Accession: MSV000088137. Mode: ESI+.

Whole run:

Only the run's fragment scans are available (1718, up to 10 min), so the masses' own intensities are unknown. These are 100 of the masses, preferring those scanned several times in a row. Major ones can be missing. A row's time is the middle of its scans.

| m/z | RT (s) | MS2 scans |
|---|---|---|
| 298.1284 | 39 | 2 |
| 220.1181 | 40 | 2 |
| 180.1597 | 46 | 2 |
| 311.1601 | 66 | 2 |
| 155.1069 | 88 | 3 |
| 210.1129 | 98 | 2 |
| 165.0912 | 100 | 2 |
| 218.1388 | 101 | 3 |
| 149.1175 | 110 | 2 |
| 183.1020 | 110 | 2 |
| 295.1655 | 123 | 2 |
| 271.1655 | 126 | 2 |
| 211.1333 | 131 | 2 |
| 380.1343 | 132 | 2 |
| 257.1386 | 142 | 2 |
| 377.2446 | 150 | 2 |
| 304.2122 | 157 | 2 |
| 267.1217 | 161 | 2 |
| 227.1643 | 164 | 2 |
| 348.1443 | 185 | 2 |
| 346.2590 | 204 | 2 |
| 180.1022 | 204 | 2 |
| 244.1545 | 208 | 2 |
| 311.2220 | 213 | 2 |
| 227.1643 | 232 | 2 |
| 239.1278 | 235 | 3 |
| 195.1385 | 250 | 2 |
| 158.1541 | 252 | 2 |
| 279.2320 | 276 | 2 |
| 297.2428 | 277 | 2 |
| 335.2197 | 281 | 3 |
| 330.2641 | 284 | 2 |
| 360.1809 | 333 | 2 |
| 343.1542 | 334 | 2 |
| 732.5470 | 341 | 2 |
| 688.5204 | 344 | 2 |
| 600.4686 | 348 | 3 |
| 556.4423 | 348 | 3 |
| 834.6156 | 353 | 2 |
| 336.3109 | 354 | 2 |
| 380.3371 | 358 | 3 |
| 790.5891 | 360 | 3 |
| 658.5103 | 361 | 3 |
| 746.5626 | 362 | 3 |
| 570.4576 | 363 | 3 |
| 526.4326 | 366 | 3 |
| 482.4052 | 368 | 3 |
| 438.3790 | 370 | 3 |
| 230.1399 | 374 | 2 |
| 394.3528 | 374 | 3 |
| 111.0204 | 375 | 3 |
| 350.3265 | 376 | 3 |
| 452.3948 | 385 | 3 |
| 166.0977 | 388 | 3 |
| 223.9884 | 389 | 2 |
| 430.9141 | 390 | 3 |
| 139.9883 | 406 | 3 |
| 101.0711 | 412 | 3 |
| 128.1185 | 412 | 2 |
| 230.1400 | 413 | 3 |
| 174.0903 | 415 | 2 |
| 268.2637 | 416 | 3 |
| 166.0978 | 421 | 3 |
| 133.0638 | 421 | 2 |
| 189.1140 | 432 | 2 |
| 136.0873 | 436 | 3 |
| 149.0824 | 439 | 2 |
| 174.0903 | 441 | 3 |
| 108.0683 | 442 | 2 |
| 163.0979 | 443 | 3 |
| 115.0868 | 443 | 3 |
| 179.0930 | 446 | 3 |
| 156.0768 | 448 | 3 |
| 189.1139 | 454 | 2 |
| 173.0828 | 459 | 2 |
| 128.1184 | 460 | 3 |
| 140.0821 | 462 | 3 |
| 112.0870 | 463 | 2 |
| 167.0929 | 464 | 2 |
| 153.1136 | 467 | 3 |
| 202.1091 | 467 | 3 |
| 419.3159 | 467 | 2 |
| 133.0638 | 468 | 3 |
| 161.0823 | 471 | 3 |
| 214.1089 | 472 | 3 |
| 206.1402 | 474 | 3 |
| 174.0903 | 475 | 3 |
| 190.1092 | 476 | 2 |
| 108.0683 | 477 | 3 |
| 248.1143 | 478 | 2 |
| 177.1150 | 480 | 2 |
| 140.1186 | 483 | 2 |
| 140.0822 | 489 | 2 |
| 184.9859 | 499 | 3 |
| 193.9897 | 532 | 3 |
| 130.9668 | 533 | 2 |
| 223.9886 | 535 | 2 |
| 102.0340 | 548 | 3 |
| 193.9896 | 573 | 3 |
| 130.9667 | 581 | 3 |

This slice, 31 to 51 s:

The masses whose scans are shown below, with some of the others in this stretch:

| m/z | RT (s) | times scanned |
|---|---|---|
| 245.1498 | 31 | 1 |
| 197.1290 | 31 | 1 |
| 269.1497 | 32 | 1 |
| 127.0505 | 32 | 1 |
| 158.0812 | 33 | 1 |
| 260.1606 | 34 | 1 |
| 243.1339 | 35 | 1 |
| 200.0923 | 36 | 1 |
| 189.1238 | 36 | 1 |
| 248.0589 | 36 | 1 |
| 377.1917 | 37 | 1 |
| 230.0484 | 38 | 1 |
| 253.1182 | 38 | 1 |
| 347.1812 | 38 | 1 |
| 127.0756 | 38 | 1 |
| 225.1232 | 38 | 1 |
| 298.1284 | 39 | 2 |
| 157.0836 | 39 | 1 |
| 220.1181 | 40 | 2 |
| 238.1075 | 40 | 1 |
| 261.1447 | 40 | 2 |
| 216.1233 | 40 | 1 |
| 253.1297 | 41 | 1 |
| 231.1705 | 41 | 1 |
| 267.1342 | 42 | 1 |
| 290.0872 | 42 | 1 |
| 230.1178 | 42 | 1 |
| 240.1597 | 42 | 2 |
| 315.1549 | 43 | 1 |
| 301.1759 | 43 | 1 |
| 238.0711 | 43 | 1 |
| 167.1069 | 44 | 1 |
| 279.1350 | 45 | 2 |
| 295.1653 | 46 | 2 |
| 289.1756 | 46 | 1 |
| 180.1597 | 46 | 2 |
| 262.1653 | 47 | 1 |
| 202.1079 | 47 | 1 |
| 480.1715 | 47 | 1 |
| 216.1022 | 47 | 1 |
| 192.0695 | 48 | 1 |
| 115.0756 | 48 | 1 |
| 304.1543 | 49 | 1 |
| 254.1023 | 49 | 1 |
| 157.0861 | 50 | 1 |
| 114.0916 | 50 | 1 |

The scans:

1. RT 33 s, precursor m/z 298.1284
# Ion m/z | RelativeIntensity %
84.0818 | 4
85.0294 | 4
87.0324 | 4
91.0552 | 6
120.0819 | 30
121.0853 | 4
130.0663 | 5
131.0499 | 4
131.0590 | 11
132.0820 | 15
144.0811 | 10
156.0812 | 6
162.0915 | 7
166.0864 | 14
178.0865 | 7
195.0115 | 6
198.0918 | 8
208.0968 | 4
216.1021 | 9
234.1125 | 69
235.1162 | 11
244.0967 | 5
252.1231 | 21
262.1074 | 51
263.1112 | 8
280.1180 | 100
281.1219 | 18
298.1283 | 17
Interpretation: Level 3: related to the [M+H]+ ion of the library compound, O=CC(NC(Cc1ccccc1)C(=O)O)C(O)C(O)C(O)CO, with -CH2O (-30.0106 Da). Formula C14H19NO6, [M+H]+. The scaffold is a hypothesis.
Fragment ions:
  298.1283: precursor
  280.1180: C14H18NO5+ (H2O lost)
  262.1074: C14H16NO4+ (2 H2O lost)
  252.1231: C13H18NO4+ (CH2O2 lost)
  244.0967: C14H14NO3+ (3 H2O lost)
  234.1125: C13H16NO3+ (CH2O2 + H2O lost)
  216.1021: C13H14NO2+
  208.0968: C11H14NO3+ (C3H6O3 lost)
  198.0918: C13H12NO+
  178.0865: C10H12NO2+
  166.0864: C9H12NO2+
  162.0915: C10H12NO+
  156.0812: C11H10N+
  144.0811: C10H10N+
  131.0499: C9H7O+
  120.0819: C8H10N+
  91.0552: C7H7+
  85.0294: C4H5O2+

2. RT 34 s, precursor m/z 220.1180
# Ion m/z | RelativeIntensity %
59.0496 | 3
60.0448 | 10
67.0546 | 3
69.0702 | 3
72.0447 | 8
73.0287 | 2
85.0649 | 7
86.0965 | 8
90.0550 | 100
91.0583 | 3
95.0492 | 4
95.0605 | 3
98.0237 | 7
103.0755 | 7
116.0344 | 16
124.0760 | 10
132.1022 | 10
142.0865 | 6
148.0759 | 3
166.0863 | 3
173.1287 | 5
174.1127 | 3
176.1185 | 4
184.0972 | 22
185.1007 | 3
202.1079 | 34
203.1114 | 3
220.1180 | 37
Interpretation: Neutral formula C9H17NO5 ([M+H]+); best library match pantothenic acid, SMILES OCC(C)(C)C(O)C(=O)NCCC(=O)O. (Organic oxygen compounds > Organooxygen compounds).
Fragment ions:
  220.1180: precursor
  202.1079: C9H16NO4+ (H2O lost)
  184.0972: C9H14NO3+ (2 H2O lost)
  174.1127: C8H16NO3+ (CH2O2 lost)
  166.0863: C9H12NO2+ (3 H2O lost)
  142.0865: C7H12NO2+ (C2H6O3 lost)
  124.0760: C7H10NO+
  116.0344: C4H6NO3+ (*C(=O)NCCC(=O)O)
  103.0755: C5H11O2+ (*C(O)C(C)(C)CO)
  98.0237: C4H4NO2+
  95.0492: C6H7O+
  90.0550: C3H8NO2+
  86.0965: C5H12N+
  85.0649: C5H9O+
  73.0287: C3H5O2+
  72.0447: C3H6NO+
  69.0702: C5H9+
  67.0546: C5H7+
  59.0496: C3H7O+

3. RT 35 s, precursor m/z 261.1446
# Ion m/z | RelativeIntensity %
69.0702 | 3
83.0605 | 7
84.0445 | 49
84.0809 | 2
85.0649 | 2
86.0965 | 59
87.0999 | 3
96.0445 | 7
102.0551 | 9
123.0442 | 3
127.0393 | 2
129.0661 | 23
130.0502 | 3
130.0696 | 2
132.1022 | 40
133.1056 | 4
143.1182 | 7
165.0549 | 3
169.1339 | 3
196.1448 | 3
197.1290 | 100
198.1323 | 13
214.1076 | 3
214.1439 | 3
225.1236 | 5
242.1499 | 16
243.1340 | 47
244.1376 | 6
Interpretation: C11H21N2O5+; most likely C11H20N2O5 as [M+H]+. No structure assigned. Class: Carboxylic acids and derivatives.
Candidates for C11H20N2O5 [M+H]+, with the chance of each:
  glutamylisoleucine, CCC(C)C(NC(=O)C(N)CCC(=O)O)C(=O)O, p=43%
  Glu-Leu, CC(C)CC(NC(=O)C(N)CCC(=O)O)C(=O)O, p=3%
  gamma-Glu-Ile, CCC(C)C(NC(=O)CCC(N)C(=O)O)C(=O)O, p=3%
  other, p=51%
Fragment ions:
  243.1340: C11H19N2O4+ (H2O lost)
  225.1236: C11H17N2O3+ (2 H2O lost)
  197.1290: C10H17N2O2+ (CH2O2 + H2O lost)
  143.1182: C7H15N2O+
  132.1022: C6H14NO2+
  129.0661: C5H9N2O2+
  102.0551: C4H8NO2+
  96.0445: C5H6NO+
  86.0965: C5H12N+
  84.0445: C4H6NO+
  83.0605: C4H7N2+

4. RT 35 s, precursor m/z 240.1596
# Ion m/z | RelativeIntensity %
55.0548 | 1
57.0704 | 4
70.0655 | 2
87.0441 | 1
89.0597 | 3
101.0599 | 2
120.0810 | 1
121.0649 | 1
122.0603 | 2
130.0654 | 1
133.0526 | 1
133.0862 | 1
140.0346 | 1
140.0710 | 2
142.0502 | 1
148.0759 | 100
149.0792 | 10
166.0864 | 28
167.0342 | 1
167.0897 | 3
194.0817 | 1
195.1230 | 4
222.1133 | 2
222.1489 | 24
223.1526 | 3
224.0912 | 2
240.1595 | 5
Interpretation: [M+H]+ of Salbutamol (C13H21NO3); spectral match. C(NC(C)(C)C)C(O)c1ccc(O)c(CO)c1. Belongs to Benzenoids > Benzene and substituted derivatives.
Fragment ions:
  240.1595: precursor
  222.1489: C13H20NO2+ (H2O lost)
  166.0864: C9H12NO2+ (C4H10O lost)
  130.0654: C9H8N+
  121.0649: C8H9O+
  57.0704: C4H9+ (*C(C)(C)C)

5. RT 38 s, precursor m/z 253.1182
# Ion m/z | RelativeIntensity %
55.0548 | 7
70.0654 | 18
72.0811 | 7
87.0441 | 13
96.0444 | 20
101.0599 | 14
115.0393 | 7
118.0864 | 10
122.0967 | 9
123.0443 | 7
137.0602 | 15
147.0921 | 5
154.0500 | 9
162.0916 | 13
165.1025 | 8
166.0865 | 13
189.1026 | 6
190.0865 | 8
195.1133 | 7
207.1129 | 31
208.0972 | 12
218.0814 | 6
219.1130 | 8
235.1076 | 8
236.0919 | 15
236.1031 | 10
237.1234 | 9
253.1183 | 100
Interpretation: C12H17N2O4+; most likely C12H16N2O4 as [M+H]+. No structure assigned.
Fragment ions:
  253.1183: precursor
  236.0919: C12H14NO4+ (NH3 lost)
  235.1076: C12H15N2O3+ (H2O lost)
  218.0814: C12H12NO3+ (H2O + NH3 lost)
  208.0972: C11H14NO3+ (CH3NO lost)
  207.1129: C11H15N2O2+ (CH2O2 lost)
  195.1133: C10H15N2O2+ (C2H2O2 lost)
  190.0865: C11H12NO2+ (CH5NO2 lost)
  189.1026: C11H13N2O+ (CH2O2 + H2O lost)
  166.0865: C9H12NO2+ (C3H5NO2 lost)
  165.1025: C9H13N2O+ (C3H4O3 lost)
  162.0916: C10H12NO+ (C2H5NO3 lost)
  154.0500: C7H8NO3+ (C5H9NO lost)
  147.0921: C9H11N2+
  137.0602: C8H9O2+
  123.0443: C7H7O2+
  122.0967: C8H12N+
  118.0864: C5H12NO2+
  115.0393: C5H7O3+
  101.0599: C5H9O2+
  96.0444: C5H6NO+
  87.0441: C4H7O2+
  72.0811: C4H10N+
  70.0654: C4H8N+
  55.0548: C4H7+

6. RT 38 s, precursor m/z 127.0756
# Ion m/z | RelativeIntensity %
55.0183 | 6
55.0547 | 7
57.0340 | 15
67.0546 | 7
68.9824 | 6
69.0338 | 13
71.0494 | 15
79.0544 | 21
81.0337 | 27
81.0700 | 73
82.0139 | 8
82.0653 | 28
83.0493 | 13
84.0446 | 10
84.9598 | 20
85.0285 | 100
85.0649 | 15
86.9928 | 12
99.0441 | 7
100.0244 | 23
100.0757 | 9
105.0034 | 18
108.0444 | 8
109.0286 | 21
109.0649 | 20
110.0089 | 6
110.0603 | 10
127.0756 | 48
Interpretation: The ion is C7H11O2+.
Fragment ions:
  127.0756: precursor
  109.0649: C7H9O+ (H2O lost)
  99.0441: C5H7O2+ (C2H4 lost)
  85.0649: C5H9O+ (C2H2O lost)
  85.0285: C4H5O2+ (C3H6 lost)
  83.0493: C5H7O+ (C2H4O lost)
  81.0700: C6H9+ (CH2O2 lost)
  81.0337: C5H5O+ (C2H6O lost)
  79.0544: C6H7+ (CH4O2 lost)
  71.0494: C4H7O+ (C3H4O lost)
  69.0338: C4H5O+ (C3H6O lost)
  67.0546: C5H7+ (C2H4O2 lost)
  57.0340: C3H5O+ (C4H6O lost)
  55.0547: C4H7+ (C3H4O2 lost)
  55.0183: C3H3O+ (C4H8O lost)

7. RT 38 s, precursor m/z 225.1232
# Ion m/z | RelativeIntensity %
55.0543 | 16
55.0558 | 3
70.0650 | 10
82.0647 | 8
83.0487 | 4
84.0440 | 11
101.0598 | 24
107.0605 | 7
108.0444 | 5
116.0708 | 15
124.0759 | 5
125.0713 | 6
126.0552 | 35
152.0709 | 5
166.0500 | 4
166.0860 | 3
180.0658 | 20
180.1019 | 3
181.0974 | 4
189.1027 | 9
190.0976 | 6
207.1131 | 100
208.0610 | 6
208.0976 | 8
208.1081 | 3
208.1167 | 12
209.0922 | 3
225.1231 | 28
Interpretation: The ion is C11H17N2O3+.
Fragment ions:
  225.1231: precursor
  208.0976: C11H14NO3+ (NH3 lost)
  207.1131: C11H15N2O2+ (H2O lost)
  189.1027: C11H13N2O+ (2 H2O lost)
  181.0974: C9H13N2O2+ (C2H4O lost)
  180.0658: C9H10NO3+ (C2H7N lost)
  152.0709: C8H10NO2+ (C3H7NO lost)
  126.0552: C6H8NO2+ (C5H9NO lost)
  125.0713: C6H9N2O+
  124.0759: C7H10NO+
  116.0708: C5H10NO2+
  108.0444: C6H6NO+
  107.0605: C6H7N2+
  101.0598: C5H9O2+
  84.0440: C4H6NO+
  82.0647: C5H8N+
  70.0650: C4H8N+
  55.0543: C4H7+

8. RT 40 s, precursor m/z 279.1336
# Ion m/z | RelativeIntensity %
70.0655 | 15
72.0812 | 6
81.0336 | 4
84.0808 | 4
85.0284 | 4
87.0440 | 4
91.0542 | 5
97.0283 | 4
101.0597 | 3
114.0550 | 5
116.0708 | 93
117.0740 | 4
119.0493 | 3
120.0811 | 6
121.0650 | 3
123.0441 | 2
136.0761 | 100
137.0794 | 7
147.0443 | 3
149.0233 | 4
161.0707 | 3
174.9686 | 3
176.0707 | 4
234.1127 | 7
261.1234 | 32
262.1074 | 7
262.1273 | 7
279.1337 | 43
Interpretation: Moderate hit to tyrosyl-proline, NC(Cc1ccc(O)cc1)C(=O)N1CCCC1C(=O)O; C14H18N2O4 as [M+H]+. The formula is firmer than the structure. (Organic acids and derivatives > Carboxylic acids and derivatives).
Fragment ions:
  279.1337: precursor
  262.1074: C14H16NO4+ (NH3 lost)
  234.1127: C13H16NO3+ (CH3NO lost)
  176.0707: C10H10NO2+
  147.0443: C9H7O2+
  136.0761: C8H10NO+
  121.0650: C8H9O+
  120.0811: C8H10N+
  119.0493: C8H7O+
  116.0708: C5H10NO2+
  114.0550: C5H8NO2+
  91.0542: C7H7+
  85.0284: C4H5O2+
  84.0808: C5H10N+
  72.0812: C4H10N+
  70.0655: C4H8N+

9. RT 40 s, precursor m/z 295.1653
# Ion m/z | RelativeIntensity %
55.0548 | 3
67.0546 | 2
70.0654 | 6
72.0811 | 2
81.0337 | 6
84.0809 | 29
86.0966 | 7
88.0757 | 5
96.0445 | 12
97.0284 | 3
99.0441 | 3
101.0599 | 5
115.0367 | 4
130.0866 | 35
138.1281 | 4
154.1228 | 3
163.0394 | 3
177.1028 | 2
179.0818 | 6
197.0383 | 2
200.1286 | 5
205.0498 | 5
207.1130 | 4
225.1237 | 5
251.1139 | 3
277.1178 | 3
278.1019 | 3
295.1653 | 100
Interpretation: The ion is C15H23N2O4+. Class: Carboxylic acids and derivatives.
Fragment ions:
  295.1653: precursor
  225.1237: C11H17N2O3+ (C4H6O lost)
  207.1130: C11H15N2O2+ (C4H8O2 lost)
  200.1286: C10H18NO3+ (C5H5NO lost)
  179.0818: C9H11N2O2+
  177.1028: C10H13N2O+
  163.0394: C9H7O3+
  154.1228: C9H16NO+
  138.1281: C9H16N+
  130.0866: C6H12NO2+
  101.0599: C5H9O2+
  99.0441: C5H7O2+
  97.0284: C5H5O2+
  96.0445: C5H6NO+
  88.0757: C4H10NO+
  86.0966: C5H12N+
  84.0809: C5H10N+
  81.0337: C5H5O+
  72.0811: C4H10N+
  70.0654: C4H8N+
  67.0546: C5H7+
  55.0548: C4H7+

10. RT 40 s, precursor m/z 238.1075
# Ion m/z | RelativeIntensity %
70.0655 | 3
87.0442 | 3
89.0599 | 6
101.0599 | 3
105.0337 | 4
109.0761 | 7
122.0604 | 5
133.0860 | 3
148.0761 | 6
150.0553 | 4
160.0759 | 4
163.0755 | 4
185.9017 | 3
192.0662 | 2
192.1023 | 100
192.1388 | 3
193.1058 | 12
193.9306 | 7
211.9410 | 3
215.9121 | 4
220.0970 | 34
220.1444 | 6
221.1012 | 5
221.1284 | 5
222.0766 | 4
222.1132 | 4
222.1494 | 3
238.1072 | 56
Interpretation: C12H16NO4+; most likely C12H15NO4 as [M+H]+. No structure assigned. Class: Carboxylic acids and derivatives.
Fragment ions:
  238.1072: precursor
  220.0970: C12H14NO3+ (H2O lost)
  192.1023: C11H14NO2+ (CH2O2 lost)
  148.0761: C9H10NO+ (C3H6O3 lost)
  122.0604: C7H8NO+
  89.0599: C4H9O2+

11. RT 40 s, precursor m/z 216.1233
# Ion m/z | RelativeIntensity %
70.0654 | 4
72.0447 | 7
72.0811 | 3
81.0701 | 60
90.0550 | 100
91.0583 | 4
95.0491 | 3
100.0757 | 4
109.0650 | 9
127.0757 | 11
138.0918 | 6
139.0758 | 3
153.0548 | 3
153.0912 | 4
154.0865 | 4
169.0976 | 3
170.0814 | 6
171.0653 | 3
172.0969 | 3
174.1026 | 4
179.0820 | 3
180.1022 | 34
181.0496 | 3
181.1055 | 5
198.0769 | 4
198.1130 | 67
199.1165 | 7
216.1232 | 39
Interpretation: The ion is C10H18NO4+.
Fragment ions:
  216.1232: precursor
  198.1130: C10H16NO3+ (H2O lost)
  180.1022: C10H14NO2+ (2 H2O lost)
  170.0814: C8H12NO3+ (C2H6O lost)
  138.0918: C8H12NO+ (C2H6O3 lost)
  127.0757: C7H11O2+ (C3H7NO2 lost)
  109.0650: C7H9O+
  90.0550: C3H8NO2+
  81.0701: C6H9+
  72.0447: C3H6NO+

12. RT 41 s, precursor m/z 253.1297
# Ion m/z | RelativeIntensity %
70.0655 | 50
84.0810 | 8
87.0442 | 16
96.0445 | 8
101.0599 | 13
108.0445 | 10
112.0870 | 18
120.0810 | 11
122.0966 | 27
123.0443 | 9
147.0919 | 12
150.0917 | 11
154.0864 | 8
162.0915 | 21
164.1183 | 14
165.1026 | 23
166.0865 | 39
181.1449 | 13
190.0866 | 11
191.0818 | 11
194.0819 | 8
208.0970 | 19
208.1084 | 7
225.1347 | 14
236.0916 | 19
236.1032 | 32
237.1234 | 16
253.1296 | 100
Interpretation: C11H17N4O3+; most likely C11H16N4O3 as [M+H]+. No structure assigned. Class: Carboxylic acids and derivatives.
Fragment ions:
  253.1296: precursor
  236.1032: C11H14N3O3+ (NH3 lost)
  225.1347: C10H17N4O2+ (CO lost)
  208.1084: C10H14N3O2+ (CH3NO lost)
  194.0819: C10H12NO3+ (CH5N3 lost)
  191.0818: C10H11N2O2+ (CH6N2O lost)
  181.1449: C9H17N4+ (C2O3 lost)
  166.0865: C9H12NO2+ (C2H5N3O lost)
  165.1026: C9H13N2O+ (C2H4N2O2 lost)
  164.1183: C9H14N3+ (C2H3NO3 lost)
  162.0915: C10H12NO+ (CH5N3O2 lost)
  154.0864: C8H12NO2+ (C3H5N3O lost)
  150.0917: C9H12NO+
  147.0919: C9H11N2+
  123.0443: C7H7O2+
  122.0966: C8H12N+
  120.0810: C8H10N+
  112.0870: C5H10N3+
  108.0445: C6H6NO+
  101.0599: C5H9O2+
  96.0445: C5H6NO+
  87.0442: C4H7O2+
  84.0810: C5H10N+
  70.0655: C4H8N+

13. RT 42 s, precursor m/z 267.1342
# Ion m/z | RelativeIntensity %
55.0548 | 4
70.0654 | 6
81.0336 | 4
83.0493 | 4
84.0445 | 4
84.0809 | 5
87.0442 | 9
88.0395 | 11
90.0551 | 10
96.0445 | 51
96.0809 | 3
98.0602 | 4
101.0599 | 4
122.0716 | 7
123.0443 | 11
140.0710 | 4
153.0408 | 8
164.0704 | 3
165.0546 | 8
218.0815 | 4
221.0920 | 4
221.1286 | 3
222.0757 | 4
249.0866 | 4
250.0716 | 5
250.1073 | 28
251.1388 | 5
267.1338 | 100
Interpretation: C13H19N2O4+; most likely C13H18N2O4 as [M+H]+. No structure assigned.
Fragment ions:
  267.1338: precursor
  250.1073: C13H16NO4+ (NH3 lost)
  222.0757: C11H12NO4+ (C2H7N lost)
  221.1286: C12H17N2O2+ (CH2O2 lost)
  221.0920: C11H13N2O3+ (C2H6O lost)
  218.0815: C12H12NO3+
  165.0546: C9H9O3+
  164.0704: C9H10NO2+
  140.0710: C7H10NO2+
  123.0443: C7H7O2+
  101.0599: C5H9O2+
  98.0602: C5H8NO+
  96.0809: C6H10N+
  96.0445: C5H6NO+
  90.0551: C3H8NO2+
  88.0395: C3H6NO2+
  87.0442: C4H7O2+
  84.0809: C5H10N+
  84.0445: C4H6NO+
  83.0493: C5H7O+
  81.0336: C5H5O+
  70.0654: C4H8N+
  55.0548: C4H7+

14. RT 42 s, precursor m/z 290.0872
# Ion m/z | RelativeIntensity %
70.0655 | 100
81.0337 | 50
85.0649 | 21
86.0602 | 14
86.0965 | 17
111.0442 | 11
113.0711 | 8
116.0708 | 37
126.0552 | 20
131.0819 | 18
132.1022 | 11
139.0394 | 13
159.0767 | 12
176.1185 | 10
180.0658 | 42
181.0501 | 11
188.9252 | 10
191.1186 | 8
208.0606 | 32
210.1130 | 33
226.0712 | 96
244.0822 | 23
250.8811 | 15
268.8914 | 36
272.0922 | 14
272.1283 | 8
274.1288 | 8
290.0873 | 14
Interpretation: The ion is C11H16NO8+. Class: Carboxylic acids and derivatives.
Fragment ions:
  290.0873: precursor
  244.0822: C10H14NO6+ (CH2O2 lost)
  226.0712: C10H12NO5+ (CH2O2 + H2O lost)
  208.0606: C10H10NO4+
  181.0501: C9H9O4+
  180.0658: C9H10NO3+
  139.0394: C7H7O3+
  126.0552: C6H8NO2+
  116.0708: C5H10NO2+
  111.0442: C6H7O2+
  86.0965: C5H12N+
  86.0602: C4H8NO+
  85.0649: C5H9O+
  81.0337: C5H5O+
  70.0655: C4H8N+

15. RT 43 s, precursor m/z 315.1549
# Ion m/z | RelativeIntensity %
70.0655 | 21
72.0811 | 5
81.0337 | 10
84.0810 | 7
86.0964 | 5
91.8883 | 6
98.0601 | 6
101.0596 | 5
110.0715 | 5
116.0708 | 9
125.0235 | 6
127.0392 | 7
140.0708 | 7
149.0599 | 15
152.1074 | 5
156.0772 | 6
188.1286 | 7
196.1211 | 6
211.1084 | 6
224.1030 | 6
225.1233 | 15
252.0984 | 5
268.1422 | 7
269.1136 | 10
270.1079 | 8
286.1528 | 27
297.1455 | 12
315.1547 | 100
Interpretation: Ion formula probably C14H23N2O6+.
Fragment ions:
  315.1547: precursor
  297.1455: C14H21N2O5+ (H2O lost)
  286.1528: C13H22N2O5+•
  269.1136: C12H17N2O5+ (C2H6O lost)
  268.1422: C13H20N2O4+•
  225.1233: C11H17N2O3+ (C3H6O3 lost)
  211.1084: C10H15N2O3+
  196.1211: C10H16N2O2+•
  188.1286: C9H18NO3+
  152.1074: C9H14NO+
  149.0599: C9H9O2+
  140.0708: C7H10NO2+
  127.0392: C6H7O3+
  125.0235: C6H5O3+
  116.0708: C5H10NO2+
  101.0596: C5H9O2+
  98.0601: C5H8NO+
  86.0964: C5H12N+
  84.0810: C5H10N+
  81.0337: C5H5O+
  72.0811: C4H10N+
  70.0655: C4H8N+

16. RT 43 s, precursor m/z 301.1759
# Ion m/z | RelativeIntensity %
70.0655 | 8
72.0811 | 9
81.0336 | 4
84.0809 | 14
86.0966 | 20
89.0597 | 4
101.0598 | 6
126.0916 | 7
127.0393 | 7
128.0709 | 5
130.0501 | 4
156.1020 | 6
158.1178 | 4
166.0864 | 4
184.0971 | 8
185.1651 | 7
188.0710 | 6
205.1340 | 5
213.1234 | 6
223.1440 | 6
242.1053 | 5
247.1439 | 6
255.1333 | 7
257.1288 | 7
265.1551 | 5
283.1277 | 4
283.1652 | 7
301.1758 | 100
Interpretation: The ion is C14H25N2O5+. Class: Carboxylic acids and derivatives.
Fragment ions:
  301.1758: precursor
  283.1652: C14H23N2O4+ (H2O lost)
  265.1551: C14H21N2O3+ (2 H2O lost)
  247.1439: C14H19N2O2+ (3 H2O lost)
  223.1440: C12H19N2O2+ (C2H6O3 lost)
  213.1234: C10H17N2O3+ (C4H8O2 lost)
  205.1340: C12H17N2O+
  188.0710: C11H10NO2+
  185.1651: C10H21N2O+
  184.0971: C9H14NO3+
  166.0864: C9H12NO2+
  158.1178: C8H16NO2+
  156.1020: C8H14NO2+
  130.0501: C5H8NO3+
  128.0709: C6H10NO2+
  127.0393: C6H7O3+
  126.0916: C7H12NO+
  101.0598: C5H9O2+
  89.0597: C4H9O2+
  86.0966: C5H12N+
  84.0809: C5H10N+
  81.0336: C5H5O+
  72.0811: C4H10N+
  70.0655: C4H8N+

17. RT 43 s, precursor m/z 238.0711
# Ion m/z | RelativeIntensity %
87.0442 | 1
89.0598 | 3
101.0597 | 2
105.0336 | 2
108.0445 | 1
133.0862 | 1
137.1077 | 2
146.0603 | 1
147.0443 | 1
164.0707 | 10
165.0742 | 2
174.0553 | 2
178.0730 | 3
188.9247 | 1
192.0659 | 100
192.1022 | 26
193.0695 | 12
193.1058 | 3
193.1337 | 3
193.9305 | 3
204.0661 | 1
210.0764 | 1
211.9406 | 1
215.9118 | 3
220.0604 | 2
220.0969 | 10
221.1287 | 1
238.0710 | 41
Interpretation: C11H12NO5+; most likely C11H11NO5 as [M+H]+. No structure assigned.
Fragment ions:
  238.0710: precursor
  192.0659: C10H10NO3+ (CH2O2 lost)
  164.0707: C9H10NO2+ (C2H2O3 lost)

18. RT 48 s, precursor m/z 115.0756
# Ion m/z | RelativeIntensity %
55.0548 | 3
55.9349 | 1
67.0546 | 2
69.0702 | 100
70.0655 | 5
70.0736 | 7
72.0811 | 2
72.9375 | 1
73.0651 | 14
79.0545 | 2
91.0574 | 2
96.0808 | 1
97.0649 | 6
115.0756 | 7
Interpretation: The ion is C6H11O2+. Class: Lactones.
Fragment ions:
  115.0756: precursor
  97.0649: C6H9O+ (H2O lost)
  73.0651: C4H9O+ (C2H2O lost)
  69.0702: C5H9+ (CH2O2 lost)

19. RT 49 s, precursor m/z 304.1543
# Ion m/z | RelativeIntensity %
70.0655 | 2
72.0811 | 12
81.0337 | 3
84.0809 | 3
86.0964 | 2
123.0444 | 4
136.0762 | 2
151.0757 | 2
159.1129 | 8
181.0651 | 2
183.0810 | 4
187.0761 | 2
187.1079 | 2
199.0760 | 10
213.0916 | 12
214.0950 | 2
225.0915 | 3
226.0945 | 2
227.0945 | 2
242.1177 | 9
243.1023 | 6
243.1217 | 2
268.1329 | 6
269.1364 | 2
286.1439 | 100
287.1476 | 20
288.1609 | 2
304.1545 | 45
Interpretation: C17H22NO4+; most likely C17H21NO4 as [M+H]+. No structure assigned.
Candidates for C17H21NO4 [M+H]+, with the chance of each:
  nor-6-Oxycodol, COc1ccc2c3c1OC1C(O)CCC4(O)C(C2)NCCC314, p=38%
  Hydromorphinol, CN1CCC23c4c5ccc(O)c4OC2C(O)CCC3(O)C1C5, p=11%
  COc1ccc2c(c1O)C13CCNC(C2)C1(O)CCC(=O)C3, p=7%
  other, p=44%
Fragment ions:
  304.1545: precursor
  286.1439: C17H20NO3+ (H2O lost)
  268.1329: C17H18NO2+ (2 H2O lost)
  243.1023: C15H15O3+ (C2H7NO lost)
  242.1177: C15H16NO2+ (C2H6O2 lost)
  213.0916: C14H13O2+ (C3H9NO2 lost)
  199.0760: C13H11O2+
  72.0811: C4H10N+

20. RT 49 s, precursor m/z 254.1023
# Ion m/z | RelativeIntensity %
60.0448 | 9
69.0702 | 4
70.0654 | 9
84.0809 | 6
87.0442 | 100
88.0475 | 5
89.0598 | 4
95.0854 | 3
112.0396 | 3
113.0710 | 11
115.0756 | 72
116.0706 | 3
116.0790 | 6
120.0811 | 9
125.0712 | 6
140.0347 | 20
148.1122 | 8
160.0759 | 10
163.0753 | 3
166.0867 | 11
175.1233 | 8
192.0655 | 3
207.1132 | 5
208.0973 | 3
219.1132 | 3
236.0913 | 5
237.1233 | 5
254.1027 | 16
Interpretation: C12H16NO5+; most likely C12H15NO5 as [M+H]+. No structure assigned.
Fragment ions:
  254.1027: precursor
  236.0913: C12H14NO4+ (H2O lost)
  166.0867: C9H12NO2+ (C3H4O3 lost)
  160.0759: C10H10NO+ (C2H6O4 lost)
  148.1122: C10H14N+
  140.0347: C6H6NO3+
  120.0811: C8H10N+
  115.0756: C6H11O2+
  87.0442: C4H7O2+
  84.0809: C5H10N+
  70.0654: C4H8N+
  60.0448: C2H6NO+

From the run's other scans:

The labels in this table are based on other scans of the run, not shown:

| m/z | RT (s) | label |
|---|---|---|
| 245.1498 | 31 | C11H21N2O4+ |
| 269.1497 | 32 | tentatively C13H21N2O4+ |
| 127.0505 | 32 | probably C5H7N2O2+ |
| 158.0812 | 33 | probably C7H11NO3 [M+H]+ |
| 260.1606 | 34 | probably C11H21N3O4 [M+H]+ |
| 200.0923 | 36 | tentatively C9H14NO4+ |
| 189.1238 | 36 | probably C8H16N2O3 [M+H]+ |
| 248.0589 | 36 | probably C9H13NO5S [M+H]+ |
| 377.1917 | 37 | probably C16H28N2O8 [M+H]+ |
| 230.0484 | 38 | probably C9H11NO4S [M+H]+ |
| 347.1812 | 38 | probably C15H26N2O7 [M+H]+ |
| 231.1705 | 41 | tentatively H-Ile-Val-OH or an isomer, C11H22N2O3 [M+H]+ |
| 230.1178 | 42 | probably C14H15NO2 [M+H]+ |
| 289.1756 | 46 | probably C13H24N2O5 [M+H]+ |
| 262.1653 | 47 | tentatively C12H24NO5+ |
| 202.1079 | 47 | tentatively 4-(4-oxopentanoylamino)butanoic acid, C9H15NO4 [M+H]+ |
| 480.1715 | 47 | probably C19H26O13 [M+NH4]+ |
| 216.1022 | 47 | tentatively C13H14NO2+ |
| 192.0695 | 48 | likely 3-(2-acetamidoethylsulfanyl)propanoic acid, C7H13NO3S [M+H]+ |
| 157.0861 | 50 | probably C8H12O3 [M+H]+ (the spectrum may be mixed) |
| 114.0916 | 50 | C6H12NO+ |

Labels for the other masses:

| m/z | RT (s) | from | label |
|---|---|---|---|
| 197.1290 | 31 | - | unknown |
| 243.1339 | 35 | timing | probably [M+H-NH3]+ of the molecule that gives 260.1606 (C11H21N3O4) |
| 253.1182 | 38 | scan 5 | probably C12H16N2O4 [M+H]+ |
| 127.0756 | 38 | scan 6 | C7H11O2+ |
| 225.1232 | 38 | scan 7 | C11H17N2O3+ |
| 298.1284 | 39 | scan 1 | probably C14H19NO6 [M+H]+ |
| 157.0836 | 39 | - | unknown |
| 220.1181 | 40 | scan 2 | putatively pantothenic acid, C9H17NO5 [M+H]+ |
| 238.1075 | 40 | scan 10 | probably C12H15NO4 [M+H]+ |
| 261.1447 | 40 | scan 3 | probably C11H20N2O5 [M+H]+ |
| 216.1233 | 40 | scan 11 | C10H18NO4+ |
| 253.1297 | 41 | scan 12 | probably C11H16N4O3 [M+H]+ |
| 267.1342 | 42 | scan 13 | probably C13H18N2O4 [M+H]+ |
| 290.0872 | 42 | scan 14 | C11H16NO8+ |
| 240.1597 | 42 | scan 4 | putatively Salbutamol, C13H21NO3 [M+H]+ |
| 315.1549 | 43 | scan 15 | tentatively C14H23N2O6+ |
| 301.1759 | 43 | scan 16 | C14H25N2O5+ |
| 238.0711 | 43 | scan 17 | probably C11H11NO5 [M+H]+ |
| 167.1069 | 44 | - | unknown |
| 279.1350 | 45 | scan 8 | tentatively tyrosyl-proline or an isomer, C14H18N2O4 [M+H]+ |
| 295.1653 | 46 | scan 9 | C15H23N2O4+ |
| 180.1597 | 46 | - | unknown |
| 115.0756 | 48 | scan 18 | C6H11O2+ |
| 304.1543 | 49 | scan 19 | probably C17H21NO4 [M+H]+ |
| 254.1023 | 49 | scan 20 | probably C12H15NO5 [M+H]+ |

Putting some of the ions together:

- At 34 s, 2 masses probably come from one molecule, C11H21N3O4: 260.1606 [M+H]+ and 243.1339 [M+H-NH3]+.